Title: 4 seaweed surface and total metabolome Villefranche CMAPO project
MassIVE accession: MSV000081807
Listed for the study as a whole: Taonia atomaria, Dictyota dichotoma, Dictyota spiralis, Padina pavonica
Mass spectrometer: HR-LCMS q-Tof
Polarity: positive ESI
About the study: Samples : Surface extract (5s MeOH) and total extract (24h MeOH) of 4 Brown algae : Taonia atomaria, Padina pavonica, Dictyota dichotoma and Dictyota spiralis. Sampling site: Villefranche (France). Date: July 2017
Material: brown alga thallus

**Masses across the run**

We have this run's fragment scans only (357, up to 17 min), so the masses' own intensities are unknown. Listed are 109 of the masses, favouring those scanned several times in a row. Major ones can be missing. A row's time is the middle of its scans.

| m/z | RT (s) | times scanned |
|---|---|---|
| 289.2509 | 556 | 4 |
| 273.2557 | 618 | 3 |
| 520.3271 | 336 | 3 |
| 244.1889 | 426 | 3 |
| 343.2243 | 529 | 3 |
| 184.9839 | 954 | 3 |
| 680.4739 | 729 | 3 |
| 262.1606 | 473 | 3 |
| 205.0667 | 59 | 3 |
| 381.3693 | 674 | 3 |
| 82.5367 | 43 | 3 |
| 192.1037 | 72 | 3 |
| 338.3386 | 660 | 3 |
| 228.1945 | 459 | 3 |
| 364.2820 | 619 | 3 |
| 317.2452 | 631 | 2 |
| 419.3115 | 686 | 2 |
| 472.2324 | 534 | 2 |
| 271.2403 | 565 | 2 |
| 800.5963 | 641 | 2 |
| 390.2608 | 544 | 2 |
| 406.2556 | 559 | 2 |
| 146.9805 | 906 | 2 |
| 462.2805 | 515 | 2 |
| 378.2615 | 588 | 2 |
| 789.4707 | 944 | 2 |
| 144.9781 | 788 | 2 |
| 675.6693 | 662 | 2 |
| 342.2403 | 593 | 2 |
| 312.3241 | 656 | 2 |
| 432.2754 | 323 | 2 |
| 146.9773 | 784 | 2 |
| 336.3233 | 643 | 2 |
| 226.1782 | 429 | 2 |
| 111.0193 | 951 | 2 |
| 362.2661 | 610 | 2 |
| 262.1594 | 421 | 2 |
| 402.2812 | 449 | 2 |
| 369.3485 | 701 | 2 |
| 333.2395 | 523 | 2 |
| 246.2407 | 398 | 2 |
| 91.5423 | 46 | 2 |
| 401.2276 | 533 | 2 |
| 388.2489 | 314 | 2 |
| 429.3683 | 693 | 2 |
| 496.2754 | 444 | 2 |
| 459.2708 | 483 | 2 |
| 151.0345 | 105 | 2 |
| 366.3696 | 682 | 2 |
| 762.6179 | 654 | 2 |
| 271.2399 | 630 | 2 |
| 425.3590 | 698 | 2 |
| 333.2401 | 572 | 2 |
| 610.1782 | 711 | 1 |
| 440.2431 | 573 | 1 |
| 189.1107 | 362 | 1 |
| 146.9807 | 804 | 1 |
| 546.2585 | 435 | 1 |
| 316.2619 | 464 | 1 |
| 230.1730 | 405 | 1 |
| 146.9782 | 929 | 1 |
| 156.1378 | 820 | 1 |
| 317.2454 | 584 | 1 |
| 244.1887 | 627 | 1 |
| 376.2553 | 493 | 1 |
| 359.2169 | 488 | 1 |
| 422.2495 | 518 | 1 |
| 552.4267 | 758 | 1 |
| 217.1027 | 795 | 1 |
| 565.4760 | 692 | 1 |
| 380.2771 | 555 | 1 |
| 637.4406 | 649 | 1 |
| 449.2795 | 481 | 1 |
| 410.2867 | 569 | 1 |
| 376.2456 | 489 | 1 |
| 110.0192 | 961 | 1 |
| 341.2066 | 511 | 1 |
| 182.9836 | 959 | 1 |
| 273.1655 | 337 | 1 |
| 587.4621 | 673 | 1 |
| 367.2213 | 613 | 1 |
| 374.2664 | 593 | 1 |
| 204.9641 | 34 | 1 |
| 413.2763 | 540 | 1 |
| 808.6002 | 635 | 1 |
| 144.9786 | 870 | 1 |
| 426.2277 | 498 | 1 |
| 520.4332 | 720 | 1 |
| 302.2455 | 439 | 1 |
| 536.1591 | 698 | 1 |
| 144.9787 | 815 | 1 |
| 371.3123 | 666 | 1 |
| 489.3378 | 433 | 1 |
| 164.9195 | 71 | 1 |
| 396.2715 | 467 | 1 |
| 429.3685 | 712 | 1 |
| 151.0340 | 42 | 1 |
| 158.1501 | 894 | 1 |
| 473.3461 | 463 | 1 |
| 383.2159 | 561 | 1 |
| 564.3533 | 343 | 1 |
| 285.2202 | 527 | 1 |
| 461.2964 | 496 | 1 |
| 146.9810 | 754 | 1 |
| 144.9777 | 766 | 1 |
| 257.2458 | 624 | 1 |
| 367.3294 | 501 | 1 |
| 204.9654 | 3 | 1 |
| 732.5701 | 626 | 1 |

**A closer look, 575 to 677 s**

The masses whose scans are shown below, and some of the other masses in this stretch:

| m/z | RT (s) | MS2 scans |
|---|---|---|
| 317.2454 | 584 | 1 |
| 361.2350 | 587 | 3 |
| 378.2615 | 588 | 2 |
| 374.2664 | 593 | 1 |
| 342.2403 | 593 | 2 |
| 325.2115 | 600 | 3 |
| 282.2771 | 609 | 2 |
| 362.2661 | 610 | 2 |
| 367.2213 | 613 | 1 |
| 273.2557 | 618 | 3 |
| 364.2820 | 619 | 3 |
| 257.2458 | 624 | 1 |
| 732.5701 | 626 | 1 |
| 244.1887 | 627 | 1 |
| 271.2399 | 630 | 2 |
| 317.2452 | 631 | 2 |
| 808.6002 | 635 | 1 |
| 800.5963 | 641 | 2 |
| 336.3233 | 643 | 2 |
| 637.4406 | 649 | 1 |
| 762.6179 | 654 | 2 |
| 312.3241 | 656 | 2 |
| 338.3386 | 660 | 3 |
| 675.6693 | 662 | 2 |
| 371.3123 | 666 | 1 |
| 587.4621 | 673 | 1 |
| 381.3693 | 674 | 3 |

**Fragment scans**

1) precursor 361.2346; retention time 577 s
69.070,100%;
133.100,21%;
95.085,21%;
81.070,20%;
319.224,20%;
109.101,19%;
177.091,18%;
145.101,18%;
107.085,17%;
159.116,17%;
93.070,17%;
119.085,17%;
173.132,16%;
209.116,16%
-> Likely formula C22H32O4 ([M+H]+, ion C22H33O4+). Confidence 0.82.
Assigned peaks: 319.224 C20H31O3+ loss of C2H2O | 209.116 C12H17O3+ loss of C10H16O | 177.091 C11H13O2+ loss of C11H20O2 | 173.132 C13H17+ loss of C9H16O4 | 159.116 C12H15+ | 145.101 C11H13+ | 133.100 C10H13+ | 119.085 C9H11+ | 109.101 C8H13+ | 107.085 C8H11+ | 95.085 C7H11+ | 93.070 C7H9+ | 81.070 C6H9+ | 69.070 C5H9+

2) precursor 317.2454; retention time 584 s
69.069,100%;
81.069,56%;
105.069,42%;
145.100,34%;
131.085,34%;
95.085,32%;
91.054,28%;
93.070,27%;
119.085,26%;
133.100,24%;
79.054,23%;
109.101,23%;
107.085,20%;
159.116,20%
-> The ion is C21H33O2+. Confidence 1.00.
Assigned peaks: 159.116 C12H15+ loss of C9H18O2 | 145.100 C11H13+ loss of C10H20O2 | 133.100 C10H13+ loss of C11H20O2 | 131.085 C10H11+ loss of C11H22O2 | 119.085 C9H11+ loss of C12H22O2 | 109.101 C8H13+ | 107.085 C8H11+ | 105.069 C8H9+ | 95.085 C7H11+ | 93.070 C7H9+ | 91.054 C7H7+ | 81.069 C6H9+ | 79.054 C6H7+ | 69.069 C5H9+

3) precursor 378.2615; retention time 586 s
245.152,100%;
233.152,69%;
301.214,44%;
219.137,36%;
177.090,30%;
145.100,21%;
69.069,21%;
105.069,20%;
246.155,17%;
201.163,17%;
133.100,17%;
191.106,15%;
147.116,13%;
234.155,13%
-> Comes out with scan 1, and the two masses fit one molecule, C22H32O4, as [M+H]+ there and [M+NH4]+ here. So this ion is probably C22H36NO4+.
Assigned peaks: 301.214 C20H29O2+ loss of C2H7NO2 | 245.152 C16H21O2+ loss of C6H15NO2 | 233.152 C15H21O2+ loss of C7H15NO2 | 219.137 C14H19O2+ loss of C8H17NO2 | 201.163 C15H21+ loss of C7H15NO4 | 191.106 C12H15O2+ loss of C10H21NO2 | 177.090 C11H13O2+ | 147.116 C11H15+ | 145.100 C11H13+ | 133.100 C10H13+ | 105.069 C8H9+ | 69.069 C5H9+

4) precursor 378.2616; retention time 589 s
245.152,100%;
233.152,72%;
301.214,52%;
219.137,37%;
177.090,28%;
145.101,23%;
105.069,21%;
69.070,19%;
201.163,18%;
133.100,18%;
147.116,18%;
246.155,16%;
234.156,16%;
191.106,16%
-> This mass peaks at the same time as that of scan 1, and together they fit one molecule, C22H32O4, as [M+H]+ there and [M+NH4]+ here. The ion is then C22H36NO4+.
Assigned peaks: 301.214 C20H29O2+ loss of C2H7NO2 | 245.152 C16H21O2+ loss of C6H15NO2 | 233.152 C15H21O2+ loss of C7H15NO2 | 219.137 C14H19O2+ loss of C8H17NO2 | 201.163 C15H21+ loss of C7H15NO4 | 191.106 C12H15O2+ loss of C10H21NO2 | 177.090 C11H13O2+ | 147.116 C11H15+ | 145.101 C11H13+ | 133.100 C10H13+ | 105.069 C8H9+ | 69.070 C5H9+

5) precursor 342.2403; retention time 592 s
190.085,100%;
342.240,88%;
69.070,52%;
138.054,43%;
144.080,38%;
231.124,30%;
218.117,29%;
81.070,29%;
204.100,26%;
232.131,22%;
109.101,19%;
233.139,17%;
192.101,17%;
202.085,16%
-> Best ion formula, uncertain: C22H32NO2+. Confidence 0.66.
Assigned peaks: 342.240 C22H32NO2+ precursor | 233.139 C14H19NO2+• | 232.131 C14H18NO2+ loss of C8H14 | 231.124 C14H17NO2+• | 218.117 C13H16NO2+ loss of C9H16 | 204.100 C12H14NO2+ loss of C10H18 | 202.085 C12H12NO2+ loss of C10H20 | 192.101 C11H14NO2+ loss of C11H18 | 190.085 C11H12NO2+ loss of C11H20 | 144.080 C10H10N+ loss of C12H22O2 | 138.054 C7H8NO2+ | 109.101 C8H13+ | 81.070 C6H9+ | 69.070 C5H9+

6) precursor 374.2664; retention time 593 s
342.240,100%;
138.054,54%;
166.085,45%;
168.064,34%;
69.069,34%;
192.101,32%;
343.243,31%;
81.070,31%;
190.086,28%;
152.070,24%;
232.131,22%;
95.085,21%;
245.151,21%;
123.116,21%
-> Best ion formula, uncertain: C23H36NO3+. Confidence 0.73.
Assigned peaks: 342.240 C22H32NO2+ loss of CH4O | 232.131 C14H18NO2+ loss of C9H18O | 192.101 C11H14NO2+ loss of C12H22O | 190.086 C11H12NO2+ loss of C12H24O | 168.064 C8H10NO3+ | 166.085 C9H12NO2+ | 152.070 C8H10NO2+ | 138.054 C7H8NO2+ | 95.085 C7H11+ | 81.070 C6H9+ | 69.069 C5H9+

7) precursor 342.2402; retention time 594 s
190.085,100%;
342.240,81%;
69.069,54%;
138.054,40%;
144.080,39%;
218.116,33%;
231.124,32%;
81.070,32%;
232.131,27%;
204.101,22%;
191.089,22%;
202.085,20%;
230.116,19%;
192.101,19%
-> Best ion formula, uncertain: C22H32NO2+. Confidence 0.66.
Assigned peaks: 342.240 C22H32NO2+ precursor | 232.131 C14H18NO2+ loss of C8H14 | 231.124 C14H17NO2+• | 230.116 C14H16NO2+ loss of C8H16 | 218.116 C13H16NO2+ loss of C9H16 | 204.101 C12H14NO2+ loss of C10H18 | 202.085 C12H12NO2+ loss of C10H20 | 192.101 C11H14NO2+ loss of C11H18 | 190.085 C11H12NO2+ loss of C11H20 | 144.080 C10H10N+ loss of C12H22O2 | 138.054 C7H8NO2+ | 81.070 C6H9+ | 69.069 C5H9+

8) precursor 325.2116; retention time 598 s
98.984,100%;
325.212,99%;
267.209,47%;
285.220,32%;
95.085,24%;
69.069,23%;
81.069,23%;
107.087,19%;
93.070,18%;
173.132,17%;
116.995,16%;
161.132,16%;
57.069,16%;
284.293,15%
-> Best ion formula, uncertain: C20H30NaO2+. This scan alone may not settle the call. Confidence 0.86.
Chance of each structure for C20H30O2 [M+Na]+: Methyltestosterone, CC12CCC(=O)C=C1CCC1C2CCC2(C)C1CCC2(C)O (31%) | Metenolone, CC1=CC(=O)CC2CCC3C4CCC(O)C4(C)CCC3C12C (6%) | peretinoin, CC(C)=CCCC(C)=CCCC(C)=CC=CC(C)=CC(=O)O (3%) | Labdadienedial, C=C1CCC2C(C)(C)CCCC2(C)C1CC=C(C=O)CC=O (3%) | other (57%)
Assigned peaks: 325.212 C20H30NaO2+ precursor | 285.220 C20H29O+ loss of HNaO | 267.209 C20H27+ | 173.132 C13H17+ loss of C7H13NaO2 | 161.132 C12H17+ loss of C8H13NaO2 | 95.085 C7H11+ | 93.070 C7H9+ | 81.069 C6H9+ | 69.069 C5H9+ | 57.069 C4H9+

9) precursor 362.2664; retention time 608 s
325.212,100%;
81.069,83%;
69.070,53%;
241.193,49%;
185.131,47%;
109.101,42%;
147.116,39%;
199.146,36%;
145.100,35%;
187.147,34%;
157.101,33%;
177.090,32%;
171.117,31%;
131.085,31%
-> The ion is C22H36NO3+. Confidence 1.00.
Assigned peaks: 241.193 C18H25+ loss of C4H11NO3 | 199.146 C15H19+ loss of C7H17NO3 | 187.147 C14H19+ loss of C8H17NO3 | 185.131 C14H17+ loss of C8H19NO3 | 177.090 C11H13O2+ loss of C11H23NO | 157.101 C12H13+ | 147.116 C11H15+ | 145.100 C11H13+ | 131.085 C10H11+ | 109.101 C8H13+ | 81.069 C6H9+ | 69.070 C5H9+

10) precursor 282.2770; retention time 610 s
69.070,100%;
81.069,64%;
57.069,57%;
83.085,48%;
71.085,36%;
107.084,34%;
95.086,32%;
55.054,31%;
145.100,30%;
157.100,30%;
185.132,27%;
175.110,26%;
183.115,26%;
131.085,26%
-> Likely formula C18H35NO ([M+H]+, ion C18H36NO+). Confidence 0.70.
Assigned peaks: 107.084 C8H11+ | 95.086 C7H11+ loss of C11H25NO | 83.085 C6H11+ loss of C12H25NO | 81.069 C6H9+ | 71.085 C5H11+ | 69.070 C5H9+ | 57.069 C4H9+ | 55.054 C4H7+

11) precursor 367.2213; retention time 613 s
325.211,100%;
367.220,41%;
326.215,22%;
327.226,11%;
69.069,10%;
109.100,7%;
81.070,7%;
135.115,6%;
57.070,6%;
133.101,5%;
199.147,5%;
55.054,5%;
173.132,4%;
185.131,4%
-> Best ion formula, uncertain: C22H32NaO3+. Confidence 0.54.
Assigned peaks: 367.220 C22H32NaO3+ precursor | 325.211 C20H30NaO2+ loss of C2H2O | 199.147 C15H19+ loss of C7H13NaO3 | 185.131 C14H17+ loss of C8H15NaO3 | 173.132 C13H17+ loss of C9H15NaO3 | 133.101 C10H13+ | 109.100 C8H13+ | 81.070 C6H9+ | 69.069 C5H9+ | 57.070 C4H9+ | 55.054 C4H7+

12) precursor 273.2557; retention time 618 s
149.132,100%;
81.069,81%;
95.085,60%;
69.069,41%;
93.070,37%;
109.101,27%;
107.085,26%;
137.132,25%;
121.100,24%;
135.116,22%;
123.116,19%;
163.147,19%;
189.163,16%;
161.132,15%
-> The ion is C20H33+. Confidence 1.00.
Assigned peaks: 189.163 C14H21+ loss of C6H12 | 163.147 C12H19+ loss of C8H14 | 161.132 C12H17+ loss of C8H16 | 149.132 C11H17+ loss of C9H16 | 137.132 C10H17+ loss of C10H16 | 135.116 C10H15+ loss of C10H18 | 121.100 C9H13+ loss of C11H20 | 109.101 C8H13+ loss of C12H20 | 107.085 C8H11+ loss of C12H22 | 95.085 C7H11+ loss of C13H22 | 93.070 C7H9+ loss of C13H24 | 81.069 C6H9+ loss of C14H24 | 69.069 C5H9+

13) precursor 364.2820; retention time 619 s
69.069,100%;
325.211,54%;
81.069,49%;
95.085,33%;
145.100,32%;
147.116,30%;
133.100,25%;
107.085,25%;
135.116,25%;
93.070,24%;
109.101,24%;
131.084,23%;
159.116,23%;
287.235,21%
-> Likely formula C22H34O3 ([M+NH4]+, ion C22H38NO3+). Confidence 0.97.
Assigned peaks: 287.235 C20H31O+ loss of C2H7NO2 | 159.116 C12H15+ | 147.116 C11H15+ | 145.100 C11H13+ | 135.116 C10H15+ | 133.100 C10H13+ | 131.084 C10H11+ | 109.101 C8H13+ | 107.085 C8H11+ | 95.085 C7H11+ | 93.070 C7H9+ | 81.069 C6H9+ | 69.069 C5H9+

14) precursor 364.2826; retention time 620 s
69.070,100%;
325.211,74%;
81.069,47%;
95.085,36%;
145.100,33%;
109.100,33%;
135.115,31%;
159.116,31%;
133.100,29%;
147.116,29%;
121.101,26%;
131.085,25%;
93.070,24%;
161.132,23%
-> Likely formula C22H34O3 ([M+NH4]+, ion C22H38NO3+). Confidence 0.97.
Assigned peaks: 161.132 C12H17+ | 159.116 C12H15+ | 147.116 C11H15+ | 145.100 C11H13+ | 135.115 C10H15+ | 133.100 C10H13+ | 131.085 C10H11+ | 121.101 C9H13+ | 109.100 C8H13+ | 95.085 C7H11+ | 93.070 C7H9+ | 81.069 C6H9+ | 69.070 C5H9+

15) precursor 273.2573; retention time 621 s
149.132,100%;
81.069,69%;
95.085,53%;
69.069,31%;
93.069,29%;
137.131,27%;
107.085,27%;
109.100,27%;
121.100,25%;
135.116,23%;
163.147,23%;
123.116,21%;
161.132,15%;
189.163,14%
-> The ion is C20H33+. Confidence 1.00.
Assigned peaks: 189.163 C14H21+ loss of C6H12 | 163.147 C12H19+ loss of C8H14 | 161.132 C12H17+ loss of C8H16 | 149.132 C11H17+ loss of C9H16 | 137.131 C10H17+ loss of C10H16 | 135.116 C10H15+ loss of C10H18 | 121.100 C9H13+ loss of C11H20 | 109.100 C8H13+ loss of C12H20 | 107.085 C8H11+ loss of C12H22 | 95.085 C7H11+ loss of C13H22 | 93.069 C7H9+ loss of C13H24 | 81.069 C6H9+ loss of C14H24 | 69.069 C5H9+

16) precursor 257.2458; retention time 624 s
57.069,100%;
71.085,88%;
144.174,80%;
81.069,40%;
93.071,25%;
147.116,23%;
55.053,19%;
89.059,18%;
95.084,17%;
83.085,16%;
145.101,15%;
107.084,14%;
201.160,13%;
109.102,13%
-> Best ion formula, uncertain: C16H33O2+. Confidence 0.89.
Chance of each structure for C16H32O2 [M+H]+: Butyl laurate, CCCCCCCCCCCC(=O)OCCCC (25%) | Methyl pentadecanoate, CCCCCCCCCCCCCCC(=O)OC (8%) | Palmitic acid, CCCCCCCCCCCCCCCC(=O)O (5%) | other (62%)
Assigned peaks: 95.084 C7H11+ | 83.085 C6H11+ loss of C10H22O2 | 81.069 C6H9+ | 71.085 C5H11+ loss of C11H22O2 | 57.069 C4H9+ | 55.053 C4H7+

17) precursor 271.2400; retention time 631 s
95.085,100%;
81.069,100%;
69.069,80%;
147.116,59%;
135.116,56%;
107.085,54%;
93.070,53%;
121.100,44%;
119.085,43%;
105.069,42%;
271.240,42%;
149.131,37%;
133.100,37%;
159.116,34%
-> The ion is C20H31+. Confidence 1.00.
Assigned peaks: 271.240 C20H31+ precursor | 159.116 C12H15+ loss of C8H16 | 149.131 C11H17+ loss of C9H14 | 147.116 C11H15+ loss of C9H16 | 135.116 C10H15+ loss of C10H16 | 133.100 C10H13+ loss of C10H18 | 121.100 C9H13+ loss of C11H18 | 119.085 C9H11+ loss of C11H20 | 107.085 C8H11+ loss of C12H20 | 105.069 C8H9+ loss of C12H22 | 95.085 C7H11+ loss of C13H20 | 93.070 C7H9+ loss of C13H22 | 81.069 C6H9+ loss of C14H22 | 69.069 C5H9+

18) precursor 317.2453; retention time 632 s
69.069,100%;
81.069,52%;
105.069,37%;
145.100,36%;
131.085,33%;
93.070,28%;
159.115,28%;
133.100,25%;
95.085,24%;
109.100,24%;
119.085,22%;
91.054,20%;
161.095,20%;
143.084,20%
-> The ion is C21H33O2+. Confidence 1.00.
Assigned peaks: 161.095 C11H13O+ loss of C10H20O | 159.115 C12H15+ loss of C9H18O2 | 145.100 C11H13+ loss of C10H20O2 | 143.084 C11H11+ loss of C10H22O2 | 133.100 C10H13+ loss of C11H20O2 | 131.085 C10H11+ loss of C11H22O2 | 119.085 C9H11+ loss of C12H22O2 | 109.100 C8H13+ | 105.069 C8H9+ | 95.085 C7H11+ | 93.070 C7H9+ | 91.054 C7H7+ | 81.069 C6H9+ | 69.069 C5H9+

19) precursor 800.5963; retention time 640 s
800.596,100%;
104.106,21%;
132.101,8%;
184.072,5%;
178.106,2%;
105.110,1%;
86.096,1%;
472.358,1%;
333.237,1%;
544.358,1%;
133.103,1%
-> Best ion formula, uncertain: C48H82NO8+.
Assigned peaks: 800.596 C48H82NO8+ precursor | 178.106 C7H16NO4+ | 132.101 C6H14NO2+ | 104.106 C5H14NO+ | 86.096 C5H12N+

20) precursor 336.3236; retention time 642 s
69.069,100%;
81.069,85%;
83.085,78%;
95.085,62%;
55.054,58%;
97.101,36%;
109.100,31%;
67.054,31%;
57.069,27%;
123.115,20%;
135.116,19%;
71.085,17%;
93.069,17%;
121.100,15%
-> Tentatively the lipid FA 22:2 amide (C22H41NO, [M+H]+). Confidence 0.91.
Assigned peaks: 135.116 C10H15+ | 121.100 C9H13+ | 109.100 C8H13+ | 97.101 C7H13+ | 95.085 C7H11+ | 93.069 C7H9+ | 83.085 C6H11+ | 81.069 C6H9+ | 71.085 C5H11+ | 69.069 C5H9+ | 67.054 C5H7+ | 57.069 C4H9+ | 55.054 C4H7+

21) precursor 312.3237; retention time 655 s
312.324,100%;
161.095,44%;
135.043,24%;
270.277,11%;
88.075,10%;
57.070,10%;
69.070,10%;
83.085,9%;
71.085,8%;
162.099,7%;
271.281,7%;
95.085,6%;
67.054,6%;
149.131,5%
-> Best ion formula, uncertain: C20H42NO+.

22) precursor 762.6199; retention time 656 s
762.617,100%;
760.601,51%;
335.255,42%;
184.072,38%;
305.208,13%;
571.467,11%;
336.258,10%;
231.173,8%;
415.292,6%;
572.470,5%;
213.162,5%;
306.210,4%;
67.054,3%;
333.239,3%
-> Small ions: 67.054 C5H7+.

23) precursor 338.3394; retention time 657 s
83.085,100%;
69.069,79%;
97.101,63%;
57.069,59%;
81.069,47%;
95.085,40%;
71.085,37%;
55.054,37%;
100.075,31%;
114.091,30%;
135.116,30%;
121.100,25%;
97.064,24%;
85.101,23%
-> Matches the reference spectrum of FA 22:1 amide: C22H43NO, ion [M+H]+.
Assigned peaks: 135.116 C10H15+ | 121.100 C9H13+ | 114.091 C6H12NO+ | 100.075 C5H10NO+ | 97.101 C7H13+ | 97.064 C6H9O+ | 95.085 C7H11+ | 85.101 C6H13+ | 83.085 C6H11+ | 81.069 C6H9+ | 71.085 C5H11+ | 69.069 C5H9+ | 57.069 C4H9+ | 55.054 C4H7+

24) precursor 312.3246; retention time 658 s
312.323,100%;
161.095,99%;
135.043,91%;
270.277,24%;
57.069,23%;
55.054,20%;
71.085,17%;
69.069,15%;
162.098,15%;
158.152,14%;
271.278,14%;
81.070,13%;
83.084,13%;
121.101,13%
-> Best ion formula, uncertain: C20H42NO+.

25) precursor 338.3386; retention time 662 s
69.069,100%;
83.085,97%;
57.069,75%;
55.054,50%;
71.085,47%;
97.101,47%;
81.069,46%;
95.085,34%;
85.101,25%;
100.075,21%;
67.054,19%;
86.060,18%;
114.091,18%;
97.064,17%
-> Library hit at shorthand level: FA 22:1 amide | C22H43NO | [M+H]+.
Assigned peaks: 114.091 C6H12NO+ | 100.075 C5H10NO+ | 97.101 C7H13+ | 97.064 C6H9O+ | 95.085 C7H11+ | 86.060 C4H8NO+ | 85.101 C6H13+ | 83.085 C6H11+ | 81.069 C6H9+ | 71.085 C5H11+ | 69.069 C5H9+ | 67.054 C5H7+ | 57.069 C4H9+ | 55.054 C4H7+

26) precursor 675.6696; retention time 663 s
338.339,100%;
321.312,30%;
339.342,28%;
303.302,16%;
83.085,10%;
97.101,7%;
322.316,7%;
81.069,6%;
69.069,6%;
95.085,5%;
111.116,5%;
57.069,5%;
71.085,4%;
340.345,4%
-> Elutes with scan 23, and the two masses fit one molecule, C22H43NO, as [M+H]+ there and [2M+H]+ here. The ion is then C44H87N2O2+.
Assigned peaks: 338.339 C22H44NO+ | 321.312 C22H41O+ | 303.302 C22H39+ | 111.116 C8H15+ | 97.101 C7H13+ | 95.085 C7H11+ | 83.085 C6H11+ | 81.069 C6H9+ | 69.069 C5H9+ | 57.069 C4H9+

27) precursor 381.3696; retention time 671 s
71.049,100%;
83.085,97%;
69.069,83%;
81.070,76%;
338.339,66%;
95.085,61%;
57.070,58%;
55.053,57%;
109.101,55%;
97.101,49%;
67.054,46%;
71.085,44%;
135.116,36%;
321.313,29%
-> Likely formula C25H48O2 ([M+H]+, ion C25H49O2+). Confidence 0.72.
Assigned peaks: 321.313 C22H41O+ loss of C3H8O | 135.116 C10H15+ | 109.101 C8H13+ | 97.101 C7H13+ | 95.085 C7H11+ | 83.085 C6H11+ | 81.070 C6H9+ | 71.085 C5H11+ | 71.049 C4H7O+ | 69.069 C5H9+ | 67.054 C5H7+ | 57.070 C4H9+ | 55.053 C4H7+

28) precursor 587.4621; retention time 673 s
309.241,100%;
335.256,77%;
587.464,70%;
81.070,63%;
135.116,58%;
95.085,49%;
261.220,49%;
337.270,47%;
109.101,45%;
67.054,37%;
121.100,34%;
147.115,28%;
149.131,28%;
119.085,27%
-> Best ion formula, uncertain: C37H63O5+.
Assigned peaks: 587.464 C37H63O5+ precursor | 337.270 C21H37O3+ | 335.256 C21H35O3+ | 309.241 C19H33O3+ | 261.220 C18H29O+ | 149.131 C11H17+ | 135.116 C10H15+ | 121.100 C9H13+ | 119.085 C9H11+ | 109.101 C8H13+ | 95.085 C7H11+ | 81.070 C6H9+ | 67.054 C5H7+

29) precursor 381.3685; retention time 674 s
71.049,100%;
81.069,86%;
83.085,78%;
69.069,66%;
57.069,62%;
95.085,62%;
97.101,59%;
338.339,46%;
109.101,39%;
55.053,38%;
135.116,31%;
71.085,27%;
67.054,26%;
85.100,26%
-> Likely formula C25H48O2 ([M+H]+, ion C25H49O2+). Confidence 0.72.
Assigned peaks: 135.116 C10H15+ | 109.101 C8H13+ | 97.101 C7H13+ | 95.085 C7H11+ | 85.100 C6H13+ | 83.085 C6H11+ | 81.069 C6H9+ | 71.085 C5H11+ | 71.049 C4H7O+ | 69.069 C5H9+ | 67.054 C5H7+ | 57.069 C4H9+ | 55.053 C4H7+

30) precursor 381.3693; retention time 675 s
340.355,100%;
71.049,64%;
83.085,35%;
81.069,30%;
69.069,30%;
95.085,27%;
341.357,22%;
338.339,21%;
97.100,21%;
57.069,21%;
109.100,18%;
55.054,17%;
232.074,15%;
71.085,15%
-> Likely formula C25H48O2 ([M+H]+, ion C25H49O2+). Confidence 0.70.
Assigned peaks: 109.100 C8H13+ | 97.100 C7H13+ | 95.085 C7H11+ | 83.085 C6H11+ | 81.069 C6H9+ | 71.085 C5H11+ | 71.049 C4H7O+ | 69.069 C5H9+ | 57.069 C4H9+ | 55.054 C4H7+

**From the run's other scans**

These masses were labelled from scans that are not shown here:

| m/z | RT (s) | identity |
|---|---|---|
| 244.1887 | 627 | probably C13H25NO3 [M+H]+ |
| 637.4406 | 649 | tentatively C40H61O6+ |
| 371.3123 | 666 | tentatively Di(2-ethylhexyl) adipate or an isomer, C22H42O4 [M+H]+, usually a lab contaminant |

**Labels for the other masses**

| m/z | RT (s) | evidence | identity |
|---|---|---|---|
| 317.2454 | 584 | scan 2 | C21H33O2+ |
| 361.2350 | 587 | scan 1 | probably C22H32O4 [M+H]+ |
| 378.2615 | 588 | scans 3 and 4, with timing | probably [M+NH4]+ of the molecule that gives 361.2350 (C22H32O4) |
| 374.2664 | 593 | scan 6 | tentatively C23H36NO3+ |
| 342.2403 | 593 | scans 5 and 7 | tentatively C22H32NO2+ |
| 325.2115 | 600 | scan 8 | tentatively C20H30NaO2+ |
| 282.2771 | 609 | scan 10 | probably C18H35NO [M+H]+ |
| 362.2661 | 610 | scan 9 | C22H36NO3+ |
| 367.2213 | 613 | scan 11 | tentatively C22H32NaO3+ |
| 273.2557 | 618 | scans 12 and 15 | C20H33+ |
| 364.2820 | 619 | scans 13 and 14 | probably C22H34O3 [M+NH4]+ |
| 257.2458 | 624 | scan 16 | tentatively C16H33O2+ |
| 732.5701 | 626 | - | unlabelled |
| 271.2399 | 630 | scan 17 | C20H31+ |
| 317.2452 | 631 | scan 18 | C21H33O2+ |
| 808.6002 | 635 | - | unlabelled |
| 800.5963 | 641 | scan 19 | tentatively C48H82NO8+ |
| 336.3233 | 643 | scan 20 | tentatively FA 22:2 amide, C22H41NO [M+H]+, usually a lab contaminant |
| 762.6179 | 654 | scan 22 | unlabelled |
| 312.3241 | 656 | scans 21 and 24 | tentatively C20H42NO+ |
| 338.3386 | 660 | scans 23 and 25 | putatively FA 22:1 amide, C22H43NO [M+H]+, usually a lab contaminant |
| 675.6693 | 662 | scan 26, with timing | probably [2M+H]+ of the molecule that gives 338.3386 (putatively FA 22:1 amide), usually a lab contaminant |
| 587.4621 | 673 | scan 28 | tentatively C37H63O5+ |
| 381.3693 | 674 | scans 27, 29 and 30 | probably C25H48O2 [M+H]+ |

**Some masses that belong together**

- At 587 s, 2 masses probably come from one molecule, C22H32O4: 361.2350 [M+H]+ and 378.2615 [M+NH4]+.
- At 660 s, 2 masses probably come from one molecule, putatively FA 22:1 amide (C22H43NO), usually a lab contaminant: 338.3386 [M+H]+ and 675.6693 [2M+H]+.